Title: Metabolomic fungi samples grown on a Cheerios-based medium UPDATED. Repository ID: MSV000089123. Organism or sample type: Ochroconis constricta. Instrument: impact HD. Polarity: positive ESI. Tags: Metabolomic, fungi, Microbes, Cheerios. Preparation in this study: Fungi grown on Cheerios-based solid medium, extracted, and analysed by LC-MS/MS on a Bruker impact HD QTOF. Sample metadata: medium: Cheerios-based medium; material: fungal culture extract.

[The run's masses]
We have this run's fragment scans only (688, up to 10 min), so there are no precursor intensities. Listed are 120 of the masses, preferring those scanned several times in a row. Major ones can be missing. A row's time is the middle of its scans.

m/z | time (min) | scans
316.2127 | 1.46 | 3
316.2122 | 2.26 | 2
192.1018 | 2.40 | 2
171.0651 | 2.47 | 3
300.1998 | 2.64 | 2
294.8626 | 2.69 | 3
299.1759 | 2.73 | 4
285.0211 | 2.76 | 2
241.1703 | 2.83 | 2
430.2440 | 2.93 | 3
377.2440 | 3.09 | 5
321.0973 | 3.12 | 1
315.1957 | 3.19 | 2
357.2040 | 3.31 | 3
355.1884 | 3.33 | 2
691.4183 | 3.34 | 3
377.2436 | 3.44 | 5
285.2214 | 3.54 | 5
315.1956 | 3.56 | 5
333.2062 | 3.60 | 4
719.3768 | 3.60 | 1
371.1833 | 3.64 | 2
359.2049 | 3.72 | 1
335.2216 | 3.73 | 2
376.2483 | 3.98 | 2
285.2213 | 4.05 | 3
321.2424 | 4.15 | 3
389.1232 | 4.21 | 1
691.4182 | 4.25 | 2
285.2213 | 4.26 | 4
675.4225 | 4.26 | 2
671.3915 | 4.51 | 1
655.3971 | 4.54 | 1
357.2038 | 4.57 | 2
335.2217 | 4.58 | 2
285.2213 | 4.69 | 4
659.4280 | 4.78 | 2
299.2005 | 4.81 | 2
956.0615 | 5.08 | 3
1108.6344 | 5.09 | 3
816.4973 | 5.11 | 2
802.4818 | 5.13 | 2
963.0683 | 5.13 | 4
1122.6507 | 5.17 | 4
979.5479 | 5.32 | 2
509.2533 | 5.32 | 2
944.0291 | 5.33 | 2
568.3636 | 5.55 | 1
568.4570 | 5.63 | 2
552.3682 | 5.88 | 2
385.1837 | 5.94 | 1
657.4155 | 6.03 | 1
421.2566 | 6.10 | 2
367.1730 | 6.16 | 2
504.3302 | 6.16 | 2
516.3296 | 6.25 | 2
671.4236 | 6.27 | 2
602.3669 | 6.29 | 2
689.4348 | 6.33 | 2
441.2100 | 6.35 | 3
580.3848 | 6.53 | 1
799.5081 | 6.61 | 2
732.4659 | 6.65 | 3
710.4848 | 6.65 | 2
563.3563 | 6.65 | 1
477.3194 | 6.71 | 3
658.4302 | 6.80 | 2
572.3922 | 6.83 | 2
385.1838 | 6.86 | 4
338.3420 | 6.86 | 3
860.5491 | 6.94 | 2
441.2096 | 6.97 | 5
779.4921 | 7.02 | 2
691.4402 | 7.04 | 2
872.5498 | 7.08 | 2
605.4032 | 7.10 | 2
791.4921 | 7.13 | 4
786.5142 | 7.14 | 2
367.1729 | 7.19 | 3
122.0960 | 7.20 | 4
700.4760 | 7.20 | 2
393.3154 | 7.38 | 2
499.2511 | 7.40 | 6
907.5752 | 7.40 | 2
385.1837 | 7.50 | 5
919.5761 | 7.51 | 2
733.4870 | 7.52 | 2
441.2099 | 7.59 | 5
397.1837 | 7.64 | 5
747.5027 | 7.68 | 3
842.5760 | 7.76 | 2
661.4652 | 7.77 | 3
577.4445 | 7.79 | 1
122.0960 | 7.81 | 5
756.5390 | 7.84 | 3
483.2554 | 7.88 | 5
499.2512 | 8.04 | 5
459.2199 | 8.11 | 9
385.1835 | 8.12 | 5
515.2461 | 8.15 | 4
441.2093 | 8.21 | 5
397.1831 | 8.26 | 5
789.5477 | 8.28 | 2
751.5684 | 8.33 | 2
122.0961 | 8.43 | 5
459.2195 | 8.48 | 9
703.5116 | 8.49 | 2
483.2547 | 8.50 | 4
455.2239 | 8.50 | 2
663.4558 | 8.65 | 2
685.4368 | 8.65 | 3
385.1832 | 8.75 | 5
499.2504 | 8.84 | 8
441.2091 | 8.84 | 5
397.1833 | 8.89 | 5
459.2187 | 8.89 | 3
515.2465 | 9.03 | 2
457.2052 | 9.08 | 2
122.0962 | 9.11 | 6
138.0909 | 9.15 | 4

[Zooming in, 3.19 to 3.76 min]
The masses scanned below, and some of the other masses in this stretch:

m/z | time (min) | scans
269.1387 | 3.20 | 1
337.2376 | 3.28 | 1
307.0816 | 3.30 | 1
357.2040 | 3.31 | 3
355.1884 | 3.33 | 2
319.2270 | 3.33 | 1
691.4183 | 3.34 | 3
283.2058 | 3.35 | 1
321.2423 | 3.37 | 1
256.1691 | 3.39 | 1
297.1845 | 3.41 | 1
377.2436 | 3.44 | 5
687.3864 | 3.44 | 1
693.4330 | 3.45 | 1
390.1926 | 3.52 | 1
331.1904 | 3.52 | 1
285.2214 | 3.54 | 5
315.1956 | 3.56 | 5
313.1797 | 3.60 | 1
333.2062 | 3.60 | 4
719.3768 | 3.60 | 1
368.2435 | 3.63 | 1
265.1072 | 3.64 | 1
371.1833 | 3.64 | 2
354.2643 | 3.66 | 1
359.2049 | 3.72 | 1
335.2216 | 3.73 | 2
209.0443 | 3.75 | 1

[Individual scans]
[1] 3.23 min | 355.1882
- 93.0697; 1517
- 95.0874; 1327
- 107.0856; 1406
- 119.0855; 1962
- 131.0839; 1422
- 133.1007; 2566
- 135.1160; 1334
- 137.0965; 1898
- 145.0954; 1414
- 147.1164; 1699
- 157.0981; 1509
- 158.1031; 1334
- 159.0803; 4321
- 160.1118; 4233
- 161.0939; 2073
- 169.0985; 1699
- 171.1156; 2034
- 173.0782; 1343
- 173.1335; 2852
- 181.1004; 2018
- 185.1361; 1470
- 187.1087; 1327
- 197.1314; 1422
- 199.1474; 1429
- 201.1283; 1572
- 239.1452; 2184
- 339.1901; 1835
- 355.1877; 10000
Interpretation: Ion formula probably C20H28NaO4+.
Peak formulas, by exact mass:
93.0697: C7H9+
107.0856: C8H11+
119.0855: C9H11+
133.1007: C10H13+
135.1160: C10H15+
137.0965: C9H13O+
147.1164: C11H15+
159.0803: C11H11O+
161.0939: C9H14NaO+
171.1156: C13H15+
173.0782: C6H14NaO4+
181.1004: C14H13+
187.1087: C11H16NaO+
197.1314: C15H17+
199.1474: C15H19+
355.1877: C20H28NaO4+ precursor

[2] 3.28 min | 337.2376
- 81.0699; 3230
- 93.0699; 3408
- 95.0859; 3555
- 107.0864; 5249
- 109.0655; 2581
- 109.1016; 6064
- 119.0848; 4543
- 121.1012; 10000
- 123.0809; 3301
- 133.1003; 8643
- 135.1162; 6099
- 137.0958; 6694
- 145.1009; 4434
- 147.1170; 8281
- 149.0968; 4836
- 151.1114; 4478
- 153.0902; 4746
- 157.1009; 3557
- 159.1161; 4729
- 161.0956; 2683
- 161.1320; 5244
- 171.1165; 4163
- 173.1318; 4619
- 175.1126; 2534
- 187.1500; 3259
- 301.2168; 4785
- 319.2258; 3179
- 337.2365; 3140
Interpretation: Composition C20H33O4+; not identified further.
Peak formulas, by exact mass:
81.0699: C6H9+
93.0699: C7H9+
95.0859: C7H11+
107.0864: C8H11+
109.0655: C7H9O+
109.1016: C8H13+
119.0848: C9H11+
121.1012: C9H13+
123.0809: C8H11O+
133.1003: C10H13+
135.1162: C10H15+
137.0958: C9H13O+
145.1009: C11H13+
147.1170: C11H15+
149.0968: C10H13O+
151.1114: C10H15O+
153.0902: C9H13O2+
157.1009: C12H13+
159.1161: C12H15+
161.0956: C11H13O+
161.1320: C12H17+
171.1165: C13H15+
173.1318: C13H17+
301.2168: C20H29O2+ (loss of 2 H2O)
319.2258: C20H31O3+ (loss of H2O)
337.2365: C20H33O4+ precursor

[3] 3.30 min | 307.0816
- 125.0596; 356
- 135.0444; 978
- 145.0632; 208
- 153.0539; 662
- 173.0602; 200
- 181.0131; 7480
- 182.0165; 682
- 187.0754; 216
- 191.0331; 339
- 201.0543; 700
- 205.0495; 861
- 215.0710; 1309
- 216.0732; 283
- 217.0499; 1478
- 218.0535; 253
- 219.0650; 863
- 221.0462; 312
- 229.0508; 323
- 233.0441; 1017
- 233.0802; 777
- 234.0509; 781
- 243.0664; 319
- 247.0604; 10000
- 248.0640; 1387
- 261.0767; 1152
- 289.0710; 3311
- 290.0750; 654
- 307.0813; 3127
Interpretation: Composition C15H15O7+; not identified further.
Peak formulas, by exact mass:
135.0444: C8H7O2+
153.0539: C8H9O3+
181.0131: C8H5O5+
201.0543: C12H9O3+
205.0495: C11H9O4+
217.0499: C12H9O4+ (loss of C3H6O3)
219.0650: C12H11O4+ (loss of C3H4O3)
233.0441: C12H9O5+ (loss of C3H6O2)
233.0802: C13H13O4+ (loss of C2H2O3)
247.0604: C13H11O5+ (loss of C2H4O2)
289.0710: C15H13O6+ (loss of H2O)
307.0813: C15H15O7+ precursor

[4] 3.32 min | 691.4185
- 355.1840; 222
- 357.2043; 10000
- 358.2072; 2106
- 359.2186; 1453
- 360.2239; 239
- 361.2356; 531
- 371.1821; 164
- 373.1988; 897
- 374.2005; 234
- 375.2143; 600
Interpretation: Composition C40H60NaO8+; not identified further.
Peak formulas, by exact mass:
359.2186: C20H32NaO4+
375.2143: C20H32NaO5+

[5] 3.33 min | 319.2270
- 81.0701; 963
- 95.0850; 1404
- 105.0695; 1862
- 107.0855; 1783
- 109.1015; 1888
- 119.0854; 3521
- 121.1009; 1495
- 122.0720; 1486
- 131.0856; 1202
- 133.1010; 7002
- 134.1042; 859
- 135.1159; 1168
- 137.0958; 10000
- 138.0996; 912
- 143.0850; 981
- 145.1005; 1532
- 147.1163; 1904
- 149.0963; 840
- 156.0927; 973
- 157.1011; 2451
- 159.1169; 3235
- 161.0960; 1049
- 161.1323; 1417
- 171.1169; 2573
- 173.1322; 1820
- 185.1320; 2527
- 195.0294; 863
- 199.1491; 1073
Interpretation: Composition C20H31O3+; not identified further.
Peak formulas, by exact mass:
81.0701: C6H9+
95.0850: C7H11+
105.0695: C8H9+
107.0855: C8H11+
109.1015: C8H13+
119.0854: C9H11+
121.1009: C9H13+
122.0720: C8H10O+•
131.0856: C10H11+
133.1010: C10H13+
135.1159: C10H15+
137.0958: C9H13O+
143.0850: C11H11+
145.1005: C11H13+
147.1163: C11H15+
149.0963: C10H13O+
157.1011: C12H13+
159.1169: C12H15+
161.0960: C11H13O+
161.1323: C12H17+
171.1169: C13H15+
173.1322: C13H17+
185.1320: C14H17+

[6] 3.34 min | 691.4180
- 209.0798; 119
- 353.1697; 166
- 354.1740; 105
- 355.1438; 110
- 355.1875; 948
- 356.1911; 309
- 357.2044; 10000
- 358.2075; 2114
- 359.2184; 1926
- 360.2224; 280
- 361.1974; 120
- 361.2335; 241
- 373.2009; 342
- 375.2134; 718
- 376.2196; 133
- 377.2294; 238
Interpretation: Ion formula probably C40H60NaO8+.
Peak formulas, by exact mass:
355.1875: C20H28NaO4+
359.2184: C20H32NaO4+
375.2134: C20H32NaO5+

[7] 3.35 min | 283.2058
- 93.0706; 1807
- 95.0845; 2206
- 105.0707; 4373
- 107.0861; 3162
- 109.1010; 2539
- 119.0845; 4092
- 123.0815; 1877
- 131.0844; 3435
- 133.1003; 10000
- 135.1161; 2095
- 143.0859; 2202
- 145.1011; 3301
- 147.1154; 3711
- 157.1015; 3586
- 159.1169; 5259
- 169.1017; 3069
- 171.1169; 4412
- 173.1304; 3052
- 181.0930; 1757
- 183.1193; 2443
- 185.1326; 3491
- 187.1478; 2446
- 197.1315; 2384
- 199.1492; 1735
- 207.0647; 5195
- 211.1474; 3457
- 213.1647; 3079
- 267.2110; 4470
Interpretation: Composition C20H27O+; not identified further.
Peak formulas, by exact mass:
93.0706: C7H9+
95.0845: C7H11+
105.0707: C8H9+
107.0861: C8H11+
109.1010: C8H13+
119.0845: C9H11+
131.0844: C10H11+
133.1003: C10H13+
135.1161: C10H15+
143.0859: C11H11+
145.1011: C11H13+
157.1015: C12H13+
159.1169: C12H15+
169.1017: C13H13+
171.1169: C13H15+
185.1326: C14H17+ (loss of C6H10O)
187.1478: C14H19+ (loss of C6H8O)
197.1315: C15H17+ (loss of C5H10O)
211.1474: C16H19+ (loss of C4H8O)

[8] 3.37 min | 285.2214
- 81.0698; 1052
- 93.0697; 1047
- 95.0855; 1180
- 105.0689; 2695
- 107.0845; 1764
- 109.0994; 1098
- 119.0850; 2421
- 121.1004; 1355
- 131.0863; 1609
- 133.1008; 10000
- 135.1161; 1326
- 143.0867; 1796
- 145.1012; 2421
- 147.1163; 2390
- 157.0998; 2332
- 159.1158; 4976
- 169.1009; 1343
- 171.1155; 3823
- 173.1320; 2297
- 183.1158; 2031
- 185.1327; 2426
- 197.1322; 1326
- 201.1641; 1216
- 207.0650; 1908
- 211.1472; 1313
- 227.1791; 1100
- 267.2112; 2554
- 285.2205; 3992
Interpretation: Composition C20H29O+; not identified further.
Peak formulas, by exact mass:
81.0698: C6H9+
93.0697: C7H9+
95.0855: C7H11+
105.0689: C8H9+
107.0845: C8H11+
119.0850: C9H11+
121.1004: C9H13+
133.1008: C10H13+
135.1161: C10H15+
145.1012: C11H13+
147.1163: C11H15+
159.1158: C12H15+
169.1009: C13H13+
173.1320: C13H17+
183.1158: C14H15+
185.1327: C14H17+
197.1322: C15H17+ (loss of C5H12O)
201.1641: C15H21+ (loss of C5H8O)
211.1472: C16H19+ (loss of C4H10O)
227.1791: C17H23+ (loss of C3H6O)
267.2112: C20H27+ (loss of H2O)
285.2205: C20H29O+ precursor

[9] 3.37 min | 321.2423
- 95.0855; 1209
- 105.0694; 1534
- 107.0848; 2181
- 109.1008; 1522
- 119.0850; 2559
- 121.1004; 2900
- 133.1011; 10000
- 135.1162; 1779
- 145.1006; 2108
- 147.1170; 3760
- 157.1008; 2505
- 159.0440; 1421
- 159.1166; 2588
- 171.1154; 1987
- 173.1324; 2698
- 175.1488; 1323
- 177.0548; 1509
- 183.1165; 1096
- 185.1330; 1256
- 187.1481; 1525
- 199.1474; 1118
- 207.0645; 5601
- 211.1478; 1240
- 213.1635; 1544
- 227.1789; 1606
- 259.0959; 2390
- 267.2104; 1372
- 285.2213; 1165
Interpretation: Ion C20H33O3+, likely [M+H]+ of C20H32O3; structure open.
Peak formulas, by exact mass:
95.0855: C7H11+
105.0694: C8H9+
107.0848: C8H11+
109.1008: C8H13+
119.0850: C9H11+
121.1004: C9H13+
133.1011: C10H13+
135.1162: C10H15+
145.1006: C11H13+
147.1170: C11H15+
157.1008: C12H13+
159.1166: C12H15+
173.1324: C13H17+
175.1488: C13H19+
187.1481: C14H19+
227.1789: C17H23+
267.2104: C20H27+ (loss of 3 H2O)
285.2213: C20H29O+ (loss of 2 H2O)

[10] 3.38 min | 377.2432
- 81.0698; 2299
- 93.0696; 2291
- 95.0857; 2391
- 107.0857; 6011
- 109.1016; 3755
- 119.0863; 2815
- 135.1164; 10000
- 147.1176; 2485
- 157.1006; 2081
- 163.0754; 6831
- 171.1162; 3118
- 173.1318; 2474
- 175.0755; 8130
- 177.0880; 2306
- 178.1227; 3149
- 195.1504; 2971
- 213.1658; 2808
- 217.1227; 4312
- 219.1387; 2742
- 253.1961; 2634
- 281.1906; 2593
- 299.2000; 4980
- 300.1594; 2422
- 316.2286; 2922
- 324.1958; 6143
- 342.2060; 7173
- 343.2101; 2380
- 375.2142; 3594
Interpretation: Neutral losses: H2O + NH3 to 342.2060. Tentative formulas, best first: C21H33N2O4+ 0.57. The first would be C21H32N2O4 as [M+H]+. If C21H33N2O4+: assigned ions: 342.2060 C21H28NO3+, 324.1958 C21H26NO2+, 300.1594 C18H22NO3+, 299.2000 C20H27O2+, 281.1906 C20H25O+, 217.1227 C14H17O2+, 178.1227 C11H16NO+, 175.0755 C11H11O2+, 173.1318 C13H17+, 171.1162 C13H15+, 163.0754 C10H11O2+, 157.1006 C12H13+, 135.1164 C10H15+, 119.0863 C9H11+, 109.1016 C8H13+, 107.0857 C8H11+, 95.0857 C7H11+, 93.0696 C7H9+, 81.0698 C6H9+. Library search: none.

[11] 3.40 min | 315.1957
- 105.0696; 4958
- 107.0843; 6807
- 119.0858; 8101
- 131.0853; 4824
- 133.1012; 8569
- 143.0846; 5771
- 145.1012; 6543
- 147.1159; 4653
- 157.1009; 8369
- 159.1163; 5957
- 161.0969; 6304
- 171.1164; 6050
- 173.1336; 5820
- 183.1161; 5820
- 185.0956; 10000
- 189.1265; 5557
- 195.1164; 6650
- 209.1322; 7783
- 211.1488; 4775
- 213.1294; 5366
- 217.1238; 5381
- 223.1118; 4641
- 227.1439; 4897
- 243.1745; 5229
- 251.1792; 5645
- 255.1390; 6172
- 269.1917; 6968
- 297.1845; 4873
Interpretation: Composition C20H27O3+; not identified further.
Peak formulas, by exact mass:
105.0696: C8H9+
119.0858: C9H11+
131.0853: C10H11+
133.1012: C10H13+
143.0846: C11H11+
145.1012: C11H13+
147.1159: C11H15+
157.1009: C12H13+
159.1163: C12H15+
171.1164: C13H15+
183.1161: C14H15+
185.0956: C13H13O+
189.1265: C13H17O+
195.1164: C15H15+
209.1322: C16H17+
211.1488: C16H19+
243.1745: C17H23O+ (loss of C3H4O2)
251.1792: C19H23+ (loss of CH2O2 + H2O)
297.1845: C20H25O2+ (loss of H2O)

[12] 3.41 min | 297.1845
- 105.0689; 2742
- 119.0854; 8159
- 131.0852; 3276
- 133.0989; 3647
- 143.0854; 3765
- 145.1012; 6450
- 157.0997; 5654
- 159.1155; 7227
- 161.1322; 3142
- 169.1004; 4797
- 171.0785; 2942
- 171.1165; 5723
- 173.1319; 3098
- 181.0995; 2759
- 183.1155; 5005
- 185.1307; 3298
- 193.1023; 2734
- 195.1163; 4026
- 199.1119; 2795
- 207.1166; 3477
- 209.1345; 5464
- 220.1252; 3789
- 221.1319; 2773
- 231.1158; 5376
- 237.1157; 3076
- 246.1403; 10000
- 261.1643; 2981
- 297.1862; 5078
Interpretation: Ion formula probably C20H25O2+.
Peak formulas, by exact mass:
105.0689: C8H9+
119.0854: C9H11+
131.0852: C10H11+
143.0854: C11H11+
145.1012: C11H13+
161.1322: C12H17+
169.1004: C13H13+
171.1165: C13H15+
173.1319: C13H17+
195.1163: C15H15+
199.1119: C14H15O+ (loss of C6H10O)
207.1166: C16H15+ (loss of C4H10O2)
220.1252: C17H16+•
221.1319: C17H17+ (loss of C3H8O2)
231.1158: C18H15+
246.1403: C19H18+•
261.1643: C20H21+ (loss of 2 H2O)
297.1862: C20H25O2+ precursor

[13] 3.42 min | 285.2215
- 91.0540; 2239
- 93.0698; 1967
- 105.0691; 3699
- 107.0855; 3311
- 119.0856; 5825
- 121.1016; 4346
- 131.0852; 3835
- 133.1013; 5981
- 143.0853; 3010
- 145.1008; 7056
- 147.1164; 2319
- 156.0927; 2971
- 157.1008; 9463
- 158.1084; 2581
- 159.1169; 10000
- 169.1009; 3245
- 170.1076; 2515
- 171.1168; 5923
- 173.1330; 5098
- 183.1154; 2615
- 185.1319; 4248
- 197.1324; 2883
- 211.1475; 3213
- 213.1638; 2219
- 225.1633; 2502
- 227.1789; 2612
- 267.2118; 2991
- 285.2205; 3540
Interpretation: Composition C20H29O+; not identified further.
Peak formulas, by exact mass:
91.0540: C7H7+
93.0698: C7H9+
105.0691: C8H9+
107.0855: C8H11+
119.0856: C9H11+
121.1016: C9H13+
131.0852: C10H11+
133.1013: C10H13+
143.0853: C11H11+
145.1008: C11H13+
147.1164: C11H15+
156.0927: C12H12+•
157.1008: C12H13+
158.1084: C12H14+•
159.1169: C12H15+
169.1009: C13H13+
171.1168: C13H15+
173.1330: C13H17+
185.1319: C14H17+
197.1324: C15H17+ (loss of C5H12O)
211.1475: C16H19+ (loss of C4H10O)
213.1638: C16H21+ (loss of C4H8O)
225.1633: C17H21+ (loss of C3H8O)
227.1789: C17H23+ (loss of C3H6O)
285.2205: C20H29O+ precursor

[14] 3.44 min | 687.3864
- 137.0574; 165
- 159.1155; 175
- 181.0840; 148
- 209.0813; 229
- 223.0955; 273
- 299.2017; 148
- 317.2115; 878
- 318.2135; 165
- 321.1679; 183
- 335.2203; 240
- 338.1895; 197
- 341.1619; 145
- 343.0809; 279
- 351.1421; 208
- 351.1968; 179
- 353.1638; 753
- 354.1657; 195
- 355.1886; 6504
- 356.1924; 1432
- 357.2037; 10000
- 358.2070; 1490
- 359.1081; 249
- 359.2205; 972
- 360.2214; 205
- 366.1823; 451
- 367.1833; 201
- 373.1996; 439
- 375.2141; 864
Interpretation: Ion formula probably C40H56NaO8+.
Peak formulas, by exact mass:
317.2115: C20H29O3+
357.2037: C20H30NaO4+
359.2205: C22H31O4+
373.1996: C22H29O5+
375.2141: C20H32NaO5+

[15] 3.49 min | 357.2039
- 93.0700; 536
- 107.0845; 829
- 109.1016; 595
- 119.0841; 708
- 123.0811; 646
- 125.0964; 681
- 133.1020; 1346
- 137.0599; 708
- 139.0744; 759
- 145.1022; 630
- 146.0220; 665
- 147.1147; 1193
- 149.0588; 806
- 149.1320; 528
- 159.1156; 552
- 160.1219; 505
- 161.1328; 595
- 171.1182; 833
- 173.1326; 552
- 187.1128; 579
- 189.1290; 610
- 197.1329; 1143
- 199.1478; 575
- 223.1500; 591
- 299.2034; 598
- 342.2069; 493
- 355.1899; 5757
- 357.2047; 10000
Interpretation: Ion C20H30NaO4+, likely [M+Na]+ of C20H30O4; structure open.

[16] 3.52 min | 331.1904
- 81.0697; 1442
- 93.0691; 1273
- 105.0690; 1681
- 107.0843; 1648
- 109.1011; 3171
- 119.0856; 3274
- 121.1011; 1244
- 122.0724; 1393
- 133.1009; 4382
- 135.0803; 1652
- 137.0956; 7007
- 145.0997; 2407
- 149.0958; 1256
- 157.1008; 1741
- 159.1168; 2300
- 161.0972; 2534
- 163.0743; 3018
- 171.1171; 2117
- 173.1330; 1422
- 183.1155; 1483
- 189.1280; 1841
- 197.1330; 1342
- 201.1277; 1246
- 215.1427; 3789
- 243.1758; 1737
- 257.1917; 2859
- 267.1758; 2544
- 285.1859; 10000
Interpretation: Composition C20H27O4+; not identified further.
Peak formulas, by exact mass:
81.0697: C6H9+
93.0691: C7H9+
105.0690: C8H9+
109.1011: C8H13+
119.0856: C9H11+
121.1011: C9H13+
122.0724: C8H10O+•
133.1009: C10H13+
135.0803: C9H11O+
137.0956: C9H13O+
149.0958: C10H13O+
157.1008: C12H13+
159.1168: C12H15+
163.0743: C10H11O2+
171.1171: C13H15+
173.1330: C13H17+
189.1280: C13H17O+
197.1330: C15H17+
201.1277: C14H17O+
215.1427: C15H19O+

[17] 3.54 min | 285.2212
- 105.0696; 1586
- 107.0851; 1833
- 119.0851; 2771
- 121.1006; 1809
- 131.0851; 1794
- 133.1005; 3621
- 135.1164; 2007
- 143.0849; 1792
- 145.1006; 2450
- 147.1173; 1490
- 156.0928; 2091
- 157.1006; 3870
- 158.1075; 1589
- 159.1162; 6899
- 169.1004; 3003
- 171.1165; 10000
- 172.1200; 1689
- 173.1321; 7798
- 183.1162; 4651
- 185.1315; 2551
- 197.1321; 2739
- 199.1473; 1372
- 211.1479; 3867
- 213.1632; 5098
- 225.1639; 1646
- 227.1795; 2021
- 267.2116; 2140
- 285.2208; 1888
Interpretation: Composition C20H29O+; not identified further.
Peak formulas, by exact mass:
105.0696: C8H9+
107.0851: C8H11+
119.0851: C9H11+
121.1006: C9H13+
131.0851: C10H11+
133.1005: C10H13+
135.1164: C10H15+
143.0849: C11H11+
145.1006: C11H13+
147.1173: C11H15+
156.0928: C12H12+•
157.1006: C12H13+
159.1162: C12H15+
169.1004: C13H13+
171.1165: C13H15+
173.1321: C13H17+
183.1162: C14H15+
185.1315: C14H17+
197.1321: C15H17+ (loss of C5H12O)
199.1473: C15H19+ (loss of C5H10O)
211.1479: C16H19+ (loss of C4H10O)
213.1632: C16H21+ (loss of C4H8O)
225.1639: C17H21+ (loss of C3H8O)
227.1795: C17H23+ (loss of C3H6O)
285.2208: C20H29O+ precursor

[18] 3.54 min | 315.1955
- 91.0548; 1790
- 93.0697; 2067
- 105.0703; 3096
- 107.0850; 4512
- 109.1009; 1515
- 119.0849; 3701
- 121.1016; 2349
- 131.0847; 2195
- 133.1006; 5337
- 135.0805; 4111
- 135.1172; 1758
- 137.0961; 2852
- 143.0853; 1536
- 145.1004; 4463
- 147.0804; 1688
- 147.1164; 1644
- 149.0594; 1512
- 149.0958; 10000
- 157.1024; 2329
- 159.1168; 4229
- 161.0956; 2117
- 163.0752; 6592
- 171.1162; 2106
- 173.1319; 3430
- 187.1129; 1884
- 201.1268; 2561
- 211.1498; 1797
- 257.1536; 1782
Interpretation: Composition C20H27O3+; not identified further.
Peak formulas, by exact mass:
91.0548: C7H7+
93.0697: C7H9+
105.0703: C8H9+
107.0850: C8H11+
109.1009: C8H13+
119.0849: C9H11+
121.1016: C9H13+
131.0847: C10H11+
133.1006: C10H13+
135.0805: C9H11O+
135.1172: C10H15+
137.0961: C9H13O+
143.0853: C11H11+
145.1004: C11H13+
147.0804: C10H11O+
147.1164: C11H15+
149.0594: C9H9O2+
149.0958: C10H13O+
159.1168: C12H15+
161.0956: C11H13O+
163.0752: C10H11O2+
171.1162: C13H15+
173.1319: C13H17+
201.1268: C14H17O+
257.1536: C17H21O2+ (loss of C3H6O)

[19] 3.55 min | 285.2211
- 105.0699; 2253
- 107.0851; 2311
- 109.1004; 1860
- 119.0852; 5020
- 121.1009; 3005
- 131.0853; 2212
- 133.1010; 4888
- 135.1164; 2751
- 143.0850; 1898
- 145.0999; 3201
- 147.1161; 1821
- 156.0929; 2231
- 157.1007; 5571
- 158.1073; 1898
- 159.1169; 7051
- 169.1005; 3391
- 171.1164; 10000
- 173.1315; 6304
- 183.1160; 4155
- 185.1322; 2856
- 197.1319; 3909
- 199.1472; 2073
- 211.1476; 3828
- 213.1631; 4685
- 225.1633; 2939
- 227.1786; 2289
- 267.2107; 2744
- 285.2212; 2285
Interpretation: Composition C20H29O+; not identified further.
Peak formulas, by exact mass:
105.0699: C8H9+
107.0851: C8H11+
109.1004: C8H13+
119.0852: C9H11+
121.1009: C9H13+
131.0853: C10H11+
133.1010: C10H13+
135.1164: C10H15+
143.0850: C11H11+
147.1161: C11H15+
156.0929: C12H12+•
157.1007: C12H13+
159.1169: C12H15+
169.1005: C13H13+
171.1164: C13H15+
173.1315: C13H17+
183.1160: C14H15+
185.1322: C14H17+
197.1319: C15H17+ (loss of C5H12O)
199.1472: C15H19+ (loss of C5H10O)
211.1476: C16H19+ (loss of C4H10O)
213.1631: C16H21+ (loss of C4H8O)
225.1633: C17H21+ (loss of C3H8O)
227.1786: C17H23+ (loss of C3H6O)
267.2107: C20H27+ (loss of H2O)
285.2212: C20H29O+ precursor

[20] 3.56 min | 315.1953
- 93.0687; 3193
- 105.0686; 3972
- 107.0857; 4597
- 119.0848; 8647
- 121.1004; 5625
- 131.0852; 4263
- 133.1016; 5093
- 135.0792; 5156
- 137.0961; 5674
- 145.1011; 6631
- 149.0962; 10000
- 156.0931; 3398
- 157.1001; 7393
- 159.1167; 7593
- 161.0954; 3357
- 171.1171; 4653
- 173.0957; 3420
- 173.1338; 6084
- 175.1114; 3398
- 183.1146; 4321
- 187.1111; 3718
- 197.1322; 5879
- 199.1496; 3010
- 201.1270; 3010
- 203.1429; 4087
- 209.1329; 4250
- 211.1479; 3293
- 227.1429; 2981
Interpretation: Composition C20H27O3+; not identified further.
Peak formulas, by exact mass:
107.0857: C8H11+
119.0848: C9H11+
121.1004: C9H13+
131.0852: C10H11+
133.1016: C10H13+
137.0961: C9H13O+
145.1011: C11H13+
149.0962: C10H13O+
156.0931: C12H12+•
157.1001: C12H13+
159.1167: C12H15+
161.0954: C11H13O+
171.1171: C13H15+
173.0957: C12H13O+
175.1114: C12H15O+
187.1111: C13H15O+
197.1322: C15H17+
201.1270: C14H17O+
203.1429: C14H19O+
209.1329: C16H17+
211.1479: C16H19+
227.1429: C16H19O+ (loss of C4H8O2)

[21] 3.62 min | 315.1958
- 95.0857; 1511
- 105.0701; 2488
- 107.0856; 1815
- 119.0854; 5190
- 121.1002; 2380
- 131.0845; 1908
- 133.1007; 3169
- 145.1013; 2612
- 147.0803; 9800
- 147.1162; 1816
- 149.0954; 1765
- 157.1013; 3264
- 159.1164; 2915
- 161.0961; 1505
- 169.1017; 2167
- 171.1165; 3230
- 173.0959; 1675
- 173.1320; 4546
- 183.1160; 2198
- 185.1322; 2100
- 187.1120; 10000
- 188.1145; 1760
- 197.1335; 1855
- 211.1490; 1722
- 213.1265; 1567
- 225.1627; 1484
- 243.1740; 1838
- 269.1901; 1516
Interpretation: Composition C20H27O3+; not identified further.
Peak formulas, by exact mass:
95.0857: C7H11+
105.0701: C8H9+
107.0856: C8H11+
119.0854: C9H11+
121.1002: C9H13+
131.0845: C10H11+
133.1007: C10H13+
145.1013: C11H13+
147.0803: C10H11O+
147.1162: C11H15+
149.0954: C10H13O+
157.1013: C12H13+
159.1164: C12H15+
161.0961: C11H13O+
169.1017: C13H13+
171.1165: C13H15+
173.0959: C12H13O+
173.1320: C13H17+
183.1160: C14H15+
185.1322: C14H17+
187.1120: C13H15O+
213.1265: C15H17O+
225.1627: C17H21+ (loss of C3H6O3)
243.1740: C17H23O+ (loss of C3H4O2)
269.1901: C19H25O+ (loss of CH2O2)

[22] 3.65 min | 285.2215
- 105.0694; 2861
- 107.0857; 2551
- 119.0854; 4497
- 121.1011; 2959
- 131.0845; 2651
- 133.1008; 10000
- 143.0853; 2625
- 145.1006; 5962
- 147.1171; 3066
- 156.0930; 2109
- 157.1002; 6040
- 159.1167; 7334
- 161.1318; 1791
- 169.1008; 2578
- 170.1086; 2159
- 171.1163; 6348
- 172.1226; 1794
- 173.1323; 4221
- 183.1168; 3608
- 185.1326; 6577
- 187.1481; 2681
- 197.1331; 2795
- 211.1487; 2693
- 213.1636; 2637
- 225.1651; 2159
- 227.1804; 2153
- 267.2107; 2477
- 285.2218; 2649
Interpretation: Composition C20H29O+; not identified further.
Peak formulas, by exact mass:
105.0694: C8H9+
107.0857: C8H11+
119.0854: C9H11+
121.1011: C9H13+
131.0845: C10H11+
133.1008: C10H13+
143.0853: C11H11+
145.1006: C11H13+
147.1171: C11H15+
156.0930: C12H12+•
157.1002: C12H13+
159.1167: C12H15+
161.1318: C12H17+
169.1008: C13H13+
170.1086: C13H14+•
171.1163: C13H15+
173.1323: C13H17+
183.1168: C14H15+
185.1326: C14H17+
187.1481: C14H19+ (loss of C6H10O)
197.1331: C15H17+ (loss of C5H12O)
211.1487: C16H19+ (loss of C4H10O)
213.1636: C16H21+ (loss of C4H8O)
267.2107: C20H27+ (loss of H2O)
285.2218: C20H29O+ precursor

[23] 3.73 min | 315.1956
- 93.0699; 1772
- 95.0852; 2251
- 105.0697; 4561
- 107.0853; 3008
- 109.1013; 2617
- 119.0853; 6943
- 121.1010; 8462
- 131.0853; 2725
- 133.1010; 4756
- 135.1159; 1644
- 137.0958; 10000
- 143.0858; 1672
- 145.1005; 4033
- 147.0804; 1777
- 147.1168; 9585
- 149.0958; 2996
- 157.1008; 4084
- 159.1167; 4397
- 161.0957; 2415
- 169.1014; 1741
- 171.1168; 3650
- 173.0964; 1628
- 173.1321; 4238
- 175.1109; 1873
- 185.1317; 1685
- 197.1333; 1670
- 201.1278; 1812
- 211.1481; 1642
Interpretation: Composition C20H27O3+; not identified further.
Peak formulas, by exact mass:
93.0699: C7H9+
95.0852: C7H11+
105.0697: C8H9+
107.0853: C8H11+
109.1013: C8H13+
119.0853: C9H11+
121.1010: C9H13+
131.0853: C10H11+
133.1010: C10H13+
135.1159: C10H15+
137.0958: C9H13O+
143.0858: C11H11+
145.1005: C11H13+
147.0804: C10H11O+
147.1168: C11H15+
149.0958: C10H13O+
157.1008: C12H13+
159.1167: C12H15+
161.0957: C11H13O+
169.1014: C13H13+
171.1168: C13H15+
173.0964: C12H13O+
173.1321: C13H17+
175.1109: C12H15O+
185.1317: C14H17+
201.1278: C14H17O+
211.1481: C16H19+

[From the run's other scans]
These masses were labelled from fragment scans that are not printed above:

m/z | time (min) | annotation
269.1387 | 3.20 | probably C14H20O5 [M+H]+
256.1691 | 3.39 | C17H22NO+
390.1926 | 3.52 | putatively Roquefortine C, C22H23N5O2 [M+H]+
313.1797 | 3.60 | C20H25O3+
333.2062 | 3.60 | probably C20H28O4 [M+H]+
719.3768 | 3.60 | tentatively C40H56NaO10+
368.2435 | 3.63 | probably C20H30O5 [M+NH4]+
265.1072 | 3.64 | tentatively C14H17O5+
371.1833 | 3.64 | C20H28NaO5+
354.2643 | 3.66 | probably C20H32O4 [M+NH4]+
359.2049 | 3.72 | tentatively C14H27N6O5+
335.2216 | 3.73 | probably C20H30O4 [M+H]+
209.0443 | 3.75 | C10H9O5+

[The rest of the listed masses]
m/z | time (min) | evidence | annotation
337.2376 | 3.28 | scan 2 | C20H33O4+
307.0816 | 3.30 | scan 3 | C15H15O7+
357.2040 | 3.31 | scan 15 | probably C20H30O4 [M+Na]+
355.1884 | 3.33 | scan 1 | tentatively C20H28NaO4+
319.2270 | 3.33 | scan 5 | C20H31O3+
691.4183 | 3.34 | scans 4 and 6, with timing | probably [2M+Na]+ of the molecule that gives 357.2040 (C20H30O4)
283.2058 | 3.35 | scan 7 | C20H27O+
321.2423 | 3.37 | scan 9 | probably C20H32O3 [M+H]+
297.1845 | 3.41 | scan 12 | tentatively C20H25O2+
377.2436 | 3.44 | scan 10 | not assigned
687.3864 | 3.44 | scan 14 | tentatively C40H56NaO8+
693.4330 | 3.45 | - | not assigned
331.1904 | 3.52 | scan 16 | C20H27O4+
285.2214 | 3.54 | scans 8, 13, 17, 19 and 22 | C20H29O+
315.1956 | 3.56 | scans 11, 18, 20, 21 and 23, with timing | probably [M+H-2H2O]+ of the molecule that gives 368.2435 (C20H30O5)

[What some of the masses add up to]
- At 3.31 min, 2 masses probably come from one molecule, C20H30O4: 357.2040 [M+Na]+ and 691.4183 [2M+Na]+.
- At 3.63 min, 2 masses probably come from one molecule, C20H30O5: 368.2435 [M+NH4]+ and 315.1956 [M+H-2H2O]+.